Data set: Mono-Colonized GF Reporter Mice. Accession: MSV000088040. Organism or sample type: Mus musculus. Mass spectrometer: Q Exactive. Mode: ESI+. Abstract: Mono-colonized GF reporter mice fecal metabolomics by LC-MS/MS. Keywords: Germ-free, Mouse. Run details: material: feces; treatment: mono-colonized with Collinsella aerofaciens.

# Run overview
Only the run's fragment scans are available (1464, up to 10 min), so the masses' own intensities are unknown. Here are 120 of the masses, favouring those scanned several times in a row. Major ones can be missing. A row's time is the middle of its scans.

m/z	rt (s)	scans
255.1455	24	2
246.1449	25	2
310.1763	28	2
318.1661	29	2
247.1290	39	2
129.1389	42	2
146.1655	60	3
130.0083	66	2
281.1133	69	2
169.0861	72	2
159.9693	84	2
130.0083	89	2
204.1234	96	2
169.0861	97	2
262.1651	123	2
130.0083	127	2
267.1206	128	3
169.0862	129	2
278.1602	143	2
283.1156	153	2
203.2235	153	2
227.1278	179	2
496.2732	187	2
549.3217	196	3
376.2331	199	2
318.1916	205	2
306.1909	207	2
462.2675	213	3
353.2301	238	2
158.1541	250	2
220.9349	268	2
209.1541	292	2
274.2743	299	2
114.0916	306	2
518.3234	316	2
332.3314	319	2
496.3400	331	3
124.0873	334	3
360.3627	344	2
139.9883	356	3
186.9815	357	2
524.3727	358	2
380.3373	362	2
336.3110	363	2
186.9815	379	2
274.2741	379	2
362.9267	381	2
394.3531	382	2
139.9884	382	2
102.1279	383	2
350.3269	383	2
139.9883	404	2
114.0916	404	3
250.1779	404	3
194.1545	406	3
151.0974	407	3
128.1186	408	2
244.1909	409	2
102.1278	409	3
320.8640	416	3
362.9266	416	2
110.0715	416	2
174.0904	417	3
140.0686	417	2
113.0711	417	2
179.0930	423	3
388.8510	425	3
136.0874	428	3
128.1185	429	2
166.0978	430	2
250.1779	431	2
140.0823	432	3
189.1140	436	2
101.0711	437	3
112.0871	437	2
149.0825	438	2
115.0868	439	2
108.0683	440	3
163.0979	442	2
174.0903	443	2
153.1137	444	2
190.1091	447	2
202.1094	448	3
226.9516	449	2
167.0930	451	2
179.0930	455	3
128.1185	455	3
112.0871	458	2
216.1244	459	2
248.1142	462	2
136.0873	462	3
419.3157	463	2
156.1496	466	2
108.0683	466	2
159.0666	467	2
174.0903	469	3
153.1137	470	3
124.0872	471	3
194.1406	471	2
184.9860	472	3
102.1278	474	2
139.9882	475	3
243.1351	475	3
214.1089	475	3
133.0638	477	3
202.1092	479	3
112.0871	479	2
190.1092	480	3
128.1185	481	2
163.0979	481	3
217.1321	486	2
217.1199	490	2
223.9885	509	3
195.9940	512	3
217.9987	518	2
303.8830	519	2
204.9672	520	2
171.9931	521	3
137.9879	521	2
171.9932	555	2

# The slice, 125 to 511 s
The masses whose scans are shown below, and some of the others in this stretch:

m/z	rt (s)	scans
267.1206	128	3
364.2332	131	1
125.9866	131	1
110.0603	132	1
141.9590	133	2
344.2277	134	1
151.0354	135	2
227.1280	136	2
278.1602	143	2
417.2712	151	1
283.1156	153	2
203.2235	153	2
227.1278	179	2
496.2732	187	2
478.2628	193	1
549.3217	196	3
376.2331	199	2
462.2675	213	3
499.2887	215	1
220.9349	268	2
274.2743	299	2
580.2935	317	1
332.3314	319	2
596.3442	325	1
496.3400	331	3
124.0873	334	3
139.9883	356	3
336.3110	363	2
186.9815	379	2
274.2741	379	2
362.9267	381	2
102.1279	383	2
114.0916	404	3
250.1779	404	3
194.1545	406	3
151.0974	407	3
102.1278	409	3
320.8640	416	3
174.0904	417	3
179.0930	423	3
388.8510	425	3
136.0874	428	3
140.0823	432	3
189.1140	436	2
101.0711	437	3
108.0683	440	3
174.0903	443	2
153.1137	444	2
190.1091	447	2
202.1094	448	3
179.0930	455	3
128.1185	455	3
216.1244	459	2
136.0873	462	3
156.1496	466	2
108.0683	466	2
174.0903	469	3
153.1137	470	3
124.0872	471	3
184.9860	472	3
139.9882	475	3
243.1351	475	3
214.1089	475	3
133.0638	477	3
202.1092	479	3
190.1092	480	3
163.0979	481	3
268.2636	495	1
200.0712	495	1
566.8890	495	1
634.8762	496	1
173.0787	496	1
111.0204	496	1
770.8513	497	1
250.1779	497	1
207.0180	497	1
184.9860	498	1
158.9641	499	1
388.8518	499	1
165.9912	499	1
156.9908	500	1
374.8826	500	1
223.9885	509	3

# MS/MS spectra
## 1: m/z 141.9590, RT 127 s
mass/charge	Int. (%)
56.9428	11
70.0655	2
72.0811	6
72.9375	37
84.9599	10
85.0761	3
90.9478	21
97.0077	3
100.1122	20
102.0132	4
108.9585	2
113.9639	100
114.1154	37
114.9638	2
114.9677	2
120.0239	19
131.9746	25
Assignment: Reads as inorganic or metal-containing ion.

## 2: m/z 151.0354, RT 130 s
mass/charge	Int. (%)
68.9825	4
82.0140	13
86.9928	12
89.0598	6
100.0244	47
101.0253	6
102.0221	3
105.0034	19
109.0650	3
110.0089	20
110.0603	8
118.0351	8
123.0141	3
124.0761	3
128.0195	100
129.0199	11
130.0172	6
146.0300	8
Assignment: Reads as magnesium adduct ion (MgC5H7N2O2+).

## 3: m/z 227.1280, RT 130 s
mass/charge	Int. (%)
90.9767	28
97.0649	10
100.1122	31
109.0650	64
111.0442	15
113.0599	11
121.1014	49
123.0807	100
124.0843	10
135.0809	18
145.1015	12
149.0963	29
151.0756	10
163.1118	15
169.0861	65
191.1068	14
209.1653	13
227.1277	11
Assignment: C12H19O4+; most likely C12H18O4 as [M+H]+. No structure assigned.
Fragment ions: 227.1277 C12H19O4+ precursor; 191.1068 C12H15O2+ loss of 2 H2O; 169.0861 C9H13O3+ loss of C3H6O; 163.1118 C11H15O+ loss of CH2O2 + H2O; 151.0756 C9H11O2+ loss of C3H8O2; 149.0963 C10H13O+ loss of C2H6O3; 145.1015 C11H13+; 135.0809 C9H11O+ loss of C3H8O3; 123.0807 C8H11O+ loss of C4H8O3; 121.1014 C9H13+ loss of C3H6O4; 113.0599 C6H9O2+ loss of C6H10O2; 111.0442 C6H7O2+ loss of C6H12O2; 109.0650 C7H9O+ loss of C5H10O3; 97.0649 C6H9O+ loss of C6H10O3

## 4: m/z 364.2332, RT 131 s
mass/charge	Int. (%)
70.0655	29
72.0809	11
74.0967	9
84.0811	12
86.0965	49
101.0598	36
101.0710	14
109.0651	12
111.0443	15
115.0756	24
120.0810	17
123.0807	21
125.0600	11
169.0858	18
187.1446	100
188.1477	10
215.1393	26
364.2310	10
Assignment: Ion formula C17H34NO7+; adduct and structure open. This scan alone may not settle the call.
Fragment ions: 364.2310 C17H34NO7+ precursor; 169.0858 C9H13O3+; 125.0600 C7H9O2+; 123.0807 C8H11O+; 115.0756 C6H11O2+; 111.0443 C6H7O2+; 109.0651 C7H9O+; 101.0598 C5H9O2+

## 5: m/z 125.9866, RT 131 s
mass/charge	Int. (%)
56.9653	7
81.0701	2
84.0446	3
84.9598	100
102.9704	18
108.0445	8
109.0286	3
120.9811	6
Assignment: Reads as calcium adduct ion (CaC3H4NO2+).

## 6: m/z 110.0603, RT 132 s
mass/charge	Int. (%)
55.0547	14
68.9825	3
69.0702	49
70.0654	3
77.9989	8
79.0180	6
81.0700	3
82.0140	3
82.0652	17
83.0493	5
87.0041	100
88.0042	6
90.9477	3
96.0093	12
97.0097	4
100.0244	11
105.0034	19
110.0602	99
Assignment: Ion formula C6H8NO+; adduct and structure open. This scan alone may not settle the call. Some main peaks are unassigned, so the spectrum may be mixed.

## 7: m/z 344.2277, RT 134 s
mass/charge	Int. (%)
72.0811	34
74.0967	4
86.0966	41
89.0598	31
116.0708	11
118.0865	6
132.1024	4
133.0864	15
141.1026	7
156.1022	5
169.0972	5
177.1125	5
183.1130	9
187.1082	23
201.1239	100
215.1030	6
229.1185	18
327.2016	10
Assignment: Tentative composition C14H34NO8+.
Fragment ions: 327.2016 C14H31O8+ loss of NH3; 177.1125 C8H17O4+; 156.1022 C8H14NO2+; 133.0864 C6H13O3+; 89.0598 C4H9O2+

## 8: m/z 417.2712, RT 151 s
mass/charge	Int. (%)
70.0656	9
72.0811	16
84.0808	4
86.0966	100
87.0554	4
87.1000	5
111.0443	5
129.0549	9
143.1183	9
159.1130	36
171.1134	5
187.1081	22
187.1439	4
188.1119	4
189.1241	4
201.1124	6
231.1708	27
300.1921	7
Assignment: C19H37N4O6+; most likely C19H36N4O6 as [M+H]+. No structure assigned.
Fragment ions: 300.1921 C14H26N3O4+ loss of C5H11NO2; 231.1708 C11H23N2O3+ loss of C8H14N2O3; 201.1124 C10H17O4+; 189.1241 C8H17N2O3+; 187.1439 C9H19N2O2+; 187.1081 C8H15N2O3+; 171.1134 C8H15N2O2+; 159.1130 C7H15N2O2+; 143.1183 C7H15N2O+; 129.0549 C6H9O3+; 111.0443 C6H7O2+; 87.0554 C3H7N2O+; 86.0966 C5H12N+; 72.0811 C4H10N+; 70.0656 C4H8N+

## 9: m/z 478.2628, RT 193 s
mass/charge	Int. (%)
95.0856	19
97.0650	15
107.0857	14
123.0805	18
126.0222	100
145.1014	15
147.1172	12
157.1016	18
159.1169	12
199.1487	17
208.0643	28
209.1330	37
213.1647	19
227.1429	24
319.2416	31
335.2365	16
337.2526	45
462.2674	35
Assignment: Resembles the [M+H-2H2O]+ spectrum of Taurocholic acid (CC(CCC(=O)NCCS(=O)(=O)O)C1CCC2C3C(O)CC4CC(O)CCC4(C)C3CC(O)C12C, m/z 480.2778); the precursor differs by -H2. That gives C26H40NO5S+. Treat the relationship as a lead only.
Fragment ions: 337.2526 C24H33O+ loss of C2H7NO4S; 335.2365 C24H31O+; 319.2416 C24H31+; 227.1429 C16H19O+; 213.1647 C16H21+; 209.1330 C16H17+; 208.0643 C7H14NO4S+; 199.1487 C15H19+; 159.1169 C12H15+; 157.1016 C12H13+; 147.1172 C11H15+; 145.1014 C11H13+; 126.0222 C2H8NO3S+; 107.0857 C8H11+; 95.0856 C7H11+

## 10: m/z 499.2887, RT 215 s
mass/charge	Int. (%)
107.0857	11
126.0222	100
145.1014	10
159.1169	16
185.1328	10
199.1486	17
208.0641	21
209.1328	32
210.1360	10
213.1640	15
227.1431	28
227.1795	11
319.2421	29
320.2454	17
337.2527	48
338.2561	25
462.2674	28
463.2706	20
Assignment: Small ions: 159.1169 C12H15+, 145.1014 C11H13+, 107.0857 C8H11+. No confident formula. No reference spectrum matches.

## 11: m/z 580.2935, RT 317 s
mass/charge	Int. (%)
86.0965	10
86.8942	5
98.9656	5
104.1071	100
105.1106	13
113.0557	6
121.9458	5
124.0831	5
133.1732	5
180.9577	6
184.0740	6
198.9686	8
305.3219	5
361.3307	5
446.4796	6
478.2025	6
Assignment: Small ions: 104.1071 C5H14NO+, 86.0965 C5H12N+. Possible markers: 104.1071 (choline). No confident formula. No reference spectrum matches.

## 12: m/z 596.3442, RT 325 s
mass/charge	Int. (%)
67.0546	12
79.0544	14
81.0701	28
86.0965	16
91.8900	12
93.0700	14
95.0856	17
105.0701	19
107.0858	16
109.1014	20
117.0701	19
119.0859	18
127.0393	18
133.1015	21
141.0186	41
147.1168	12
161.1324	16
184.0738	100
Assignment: Candidate ion formulas, none certain: C31H50NO10+ 0.71. Under C31H50NO10+: assigned product ions: 161.1324 C12H17+, 147.1168 C11H15+, 141.0186 C6H5O4+, 133.1015 C10H13+, 127.0393 C6H7O3+, 119.0859 C9H11+, 117.0701 C9H9+, 109.1014 C8H13+, 107.0858 C8H11+, 105.0701 C8H9+, 95.0856 C7H11+, 93.0700 C7H9+, 81.0701 C6H9+, 79.0544 C6H7+, 67.0546 C5H7+. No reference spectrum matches.

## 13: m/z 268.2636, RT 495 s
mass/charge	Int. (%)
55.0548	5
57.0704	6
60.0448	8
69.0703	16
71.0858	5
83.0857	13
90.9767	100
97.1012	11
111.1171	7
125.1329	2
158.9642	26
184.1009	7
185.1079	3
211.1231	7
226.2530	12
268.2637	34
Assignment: Tentative composition C17H34NO+. Some main peaks are unassigned, so the spectrum may be mixed.

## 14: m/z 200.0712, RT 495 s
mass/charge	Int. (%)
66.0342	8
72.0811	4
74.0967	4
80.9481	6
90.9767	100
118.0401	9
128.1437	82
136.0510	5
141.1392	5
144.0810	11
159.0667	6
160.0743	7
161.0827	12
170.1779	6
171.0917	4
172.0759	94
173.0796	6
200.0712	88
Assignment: Mass differences fit CO to 172.0759. Small ions: 159.0667 C8H7N4+, 144.0810 C10H10N+, 66.0342 C4H4N+. No confident formula. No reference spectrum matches.

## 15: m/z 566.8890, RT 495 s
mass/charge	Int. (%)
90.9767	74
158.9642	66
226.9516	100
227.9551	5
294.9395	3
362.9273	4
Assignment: Reads as salt cluster ion.

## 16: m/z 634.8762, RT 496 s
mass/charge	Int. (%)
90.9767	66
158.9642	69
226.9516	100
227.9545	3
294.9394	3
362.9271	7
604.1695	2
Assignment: Reads as salt cluster ion.

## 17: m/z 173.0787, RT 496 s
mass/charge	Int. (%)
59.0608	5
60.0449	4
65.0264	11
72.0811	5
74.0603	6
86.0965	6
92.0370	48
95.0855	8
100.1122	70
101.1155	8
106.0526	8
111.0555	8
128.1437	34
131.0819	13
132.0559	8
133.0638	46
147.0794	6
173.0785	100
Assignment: Tentative composition C6H14NaO4+. Another ion of the same compound would help confirm this. Some main peaks are unassigned, so the spectrum may be mixed.

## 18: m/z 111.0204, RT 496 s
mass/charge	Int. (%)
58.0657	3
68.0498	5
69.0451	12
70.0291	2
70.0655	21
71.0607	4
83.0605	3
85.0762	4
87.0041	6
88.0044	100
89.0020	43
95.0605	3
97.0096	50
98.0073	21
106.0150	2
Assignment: No confident formula. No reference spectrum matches.

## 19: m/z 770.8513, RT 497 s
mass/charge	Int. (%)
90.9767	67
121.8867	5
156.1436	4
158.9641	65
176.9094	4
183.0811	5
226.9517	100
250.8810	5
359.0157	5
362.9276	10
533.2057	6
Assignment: Reads as salt cluster ion. This scan alone may not settle the call.

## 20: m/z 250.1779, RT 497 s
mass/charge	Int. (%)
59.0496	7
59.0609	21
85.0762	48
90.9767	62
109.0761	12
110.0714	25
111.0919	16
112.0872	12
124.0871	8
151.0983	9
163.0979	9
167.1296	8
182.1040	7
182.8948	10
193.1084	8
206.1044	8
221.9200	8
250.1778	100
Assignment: Tentative composition C13H25NNaO2+. Another ion of the same compound would help confirm this. Some main peaks are unassigned, so the spectrum may be mixed.

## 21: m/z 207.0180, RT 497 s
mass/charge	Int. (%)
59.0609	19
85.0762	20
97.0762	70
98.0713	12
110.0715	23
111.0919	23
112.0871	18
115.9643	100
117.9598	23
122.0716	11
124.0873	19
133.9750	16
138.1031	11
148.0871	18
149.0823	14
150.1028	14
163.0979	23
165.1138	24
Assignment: Reads as inorganic or metal-containing ion. This scan alone may not settle the call.

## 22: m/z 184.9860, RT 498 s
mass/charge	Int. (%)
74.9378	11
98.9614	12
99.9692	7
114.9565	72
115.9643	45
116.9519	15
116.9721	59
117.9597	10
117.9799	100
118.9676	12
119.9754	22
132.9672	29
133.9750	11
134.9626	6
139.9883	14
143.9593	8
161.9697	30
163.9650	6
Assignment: Reads as inorganic or metal-containing ion.

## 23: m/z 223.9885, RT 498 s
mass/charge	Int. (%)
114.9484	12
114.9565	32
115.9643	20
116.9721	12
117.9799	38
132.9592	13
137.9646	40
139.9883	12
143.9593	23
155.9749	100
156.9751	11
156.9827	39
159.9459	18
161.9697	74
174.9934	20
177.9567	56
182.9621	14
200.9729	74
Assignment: Reads as inorganic or metal-containing ion.

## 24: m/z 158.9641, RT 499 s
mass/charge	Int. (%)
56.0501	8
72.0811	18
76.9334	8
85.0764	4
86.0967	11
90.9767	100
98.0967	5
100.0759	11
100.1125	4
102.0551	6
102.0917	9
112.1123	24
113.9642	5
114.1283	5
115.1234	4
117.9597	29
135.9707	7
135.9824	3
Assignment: Reads as salt cluster ion.

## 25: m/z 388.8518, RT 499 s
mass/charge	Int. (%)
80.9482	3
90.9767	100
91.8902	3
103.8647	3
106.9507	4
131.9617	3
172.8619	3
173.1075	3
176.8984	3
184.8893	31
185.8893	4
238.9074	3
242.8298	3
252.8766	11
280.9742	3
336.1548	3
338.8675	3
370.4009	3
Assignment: Reads as inorganic or metal-containing ion. This scan alone may not settle the call.

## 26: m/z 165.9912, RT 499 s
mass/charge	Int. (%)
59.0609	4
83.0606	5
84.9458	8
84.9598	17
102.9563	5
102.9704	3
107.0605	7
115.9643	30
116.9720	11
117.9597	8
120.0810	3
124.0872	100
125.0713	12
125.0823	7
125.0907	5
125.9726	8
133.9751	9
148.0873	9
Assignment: Reads as inorganic or metal-containing ion. This scan alone may not settle the call.

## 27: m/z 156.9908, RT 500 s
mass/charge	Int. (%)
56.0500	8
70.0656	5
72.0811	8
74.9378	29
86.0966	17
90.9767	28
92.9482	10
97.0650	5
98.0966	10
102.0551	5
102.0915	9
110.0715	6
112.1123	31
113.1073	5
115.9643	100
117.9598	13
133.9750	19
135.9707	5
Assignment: Reads as inorganic or metal-containing ion. This scan alone may not settle the call.

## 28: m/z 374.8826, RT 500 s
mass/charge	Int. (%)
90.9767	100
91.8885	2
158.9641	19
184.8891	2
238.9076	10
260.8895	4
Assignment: Reads as inorganic or metal-containing ion.

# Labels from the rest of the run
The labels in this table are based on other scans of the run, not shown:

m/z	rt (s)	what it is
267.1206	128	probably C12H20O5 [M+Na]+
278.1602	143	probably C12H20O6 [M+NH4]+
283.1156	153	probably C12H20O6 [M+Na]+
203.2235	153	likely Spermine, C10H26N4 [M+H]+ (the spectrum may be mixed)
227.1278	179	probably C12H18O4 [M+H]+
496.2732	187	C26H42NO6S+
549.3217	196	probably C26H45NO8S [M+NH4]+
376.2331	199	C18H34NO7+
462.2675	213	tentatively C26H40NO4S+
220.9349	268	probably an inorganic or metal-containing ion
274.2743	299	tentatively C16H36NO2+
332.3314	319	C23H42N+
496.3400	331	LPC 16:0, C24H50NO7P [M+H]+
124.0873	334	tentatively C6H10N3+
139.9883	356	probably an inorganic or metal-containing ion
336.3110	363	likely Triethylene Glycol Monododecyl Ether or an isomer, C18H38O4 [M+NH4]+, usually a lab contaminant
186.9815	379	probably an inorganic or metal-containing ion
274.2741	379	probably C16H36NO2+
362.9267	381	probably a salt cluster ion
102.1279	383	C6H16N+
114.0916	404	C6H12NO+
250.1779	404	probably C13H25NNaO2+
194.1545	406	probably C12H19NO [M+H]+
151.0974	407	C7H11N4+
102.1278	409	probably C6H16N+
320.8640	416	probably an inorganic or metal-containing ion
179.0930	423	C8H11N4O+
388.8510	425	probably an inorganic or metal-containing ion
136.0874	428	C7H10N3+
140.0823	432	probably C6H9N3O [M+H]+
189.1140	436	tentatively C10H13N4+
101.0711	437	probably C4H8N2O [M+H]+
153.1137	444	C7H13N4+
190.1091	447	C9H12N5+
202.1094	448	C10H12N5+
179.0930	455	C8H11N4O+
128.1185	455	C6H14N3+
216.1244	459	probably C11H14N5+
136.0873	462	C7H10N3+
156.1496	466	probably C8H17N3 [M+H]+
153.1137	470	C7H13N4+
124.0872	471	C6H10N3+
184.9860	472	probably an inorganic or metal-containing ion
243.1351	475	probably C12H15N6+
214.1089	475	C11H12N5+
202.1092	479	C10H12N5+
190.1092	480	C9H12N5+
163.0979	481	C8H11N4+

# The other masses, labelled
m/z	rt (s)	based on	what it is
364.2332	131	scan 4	probably C17H34NO7+
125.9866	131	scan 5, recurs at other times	probably a calcium adduct ion (perhaps background, or a peak's tail)
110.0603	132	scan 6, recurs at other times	probably C6H8NO+ (the spectrum may be mixed) (perhaps background, or a peak's tail)
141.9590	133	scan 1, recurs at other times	probably an inorganic or metal-containing ion (perhaps background, or a peak's tail)
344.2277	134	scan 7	tentatively C14H34NO8+
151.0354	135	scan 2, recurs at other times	probably a magnesium adduct ion (perhaps background, or a peak's tail)
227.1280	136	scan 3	probably C12H18O4 [M+H]+
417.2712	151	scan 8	probably C19H36N4O6 [M+H]+
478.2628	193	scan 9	C26H40NO5S+
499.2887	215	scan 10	unknown
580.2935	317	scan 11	unknown
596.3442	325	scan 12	unknown
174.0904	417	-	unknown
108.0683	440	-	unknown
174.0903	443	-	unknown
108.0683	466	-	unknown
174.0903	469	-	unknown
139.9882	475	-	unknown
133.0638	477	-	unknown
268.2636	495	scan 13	tentatively C17H34NO+ (the spectrum may be mixed)
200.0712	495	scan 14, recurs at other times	unknown (perhaps background, or a peak's tail)
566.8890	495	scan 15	probably a salt cluster ion
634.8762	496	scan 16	probably a salt cluster ion
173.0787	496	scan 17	tentatively C6H14NaO4+ (the spectrum may be mixed)
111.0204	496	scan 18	unknown
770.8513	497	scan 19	probably a salt cluster ion
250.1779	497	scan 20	tentatively C13H25NNaO2+ (the spectrum may be mixed)
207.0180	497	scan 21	probably an inorganic or metal-containing ion
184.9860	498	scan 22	probably an inorganic or metal-containing ion
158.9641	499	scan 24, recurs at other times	probably a salt cluster ion (perhaps background, or a peak's tail)
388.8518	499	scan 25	probably an inorganic or metal-containing ion
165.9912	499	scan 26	probably an inorganic or metal-containing ion
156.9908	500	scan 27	probably an inorganic or metal-containing ion
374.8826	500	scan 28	probably an inorganic or metal-containing ion
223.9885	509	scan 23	probably an inorganic or metal-containing ion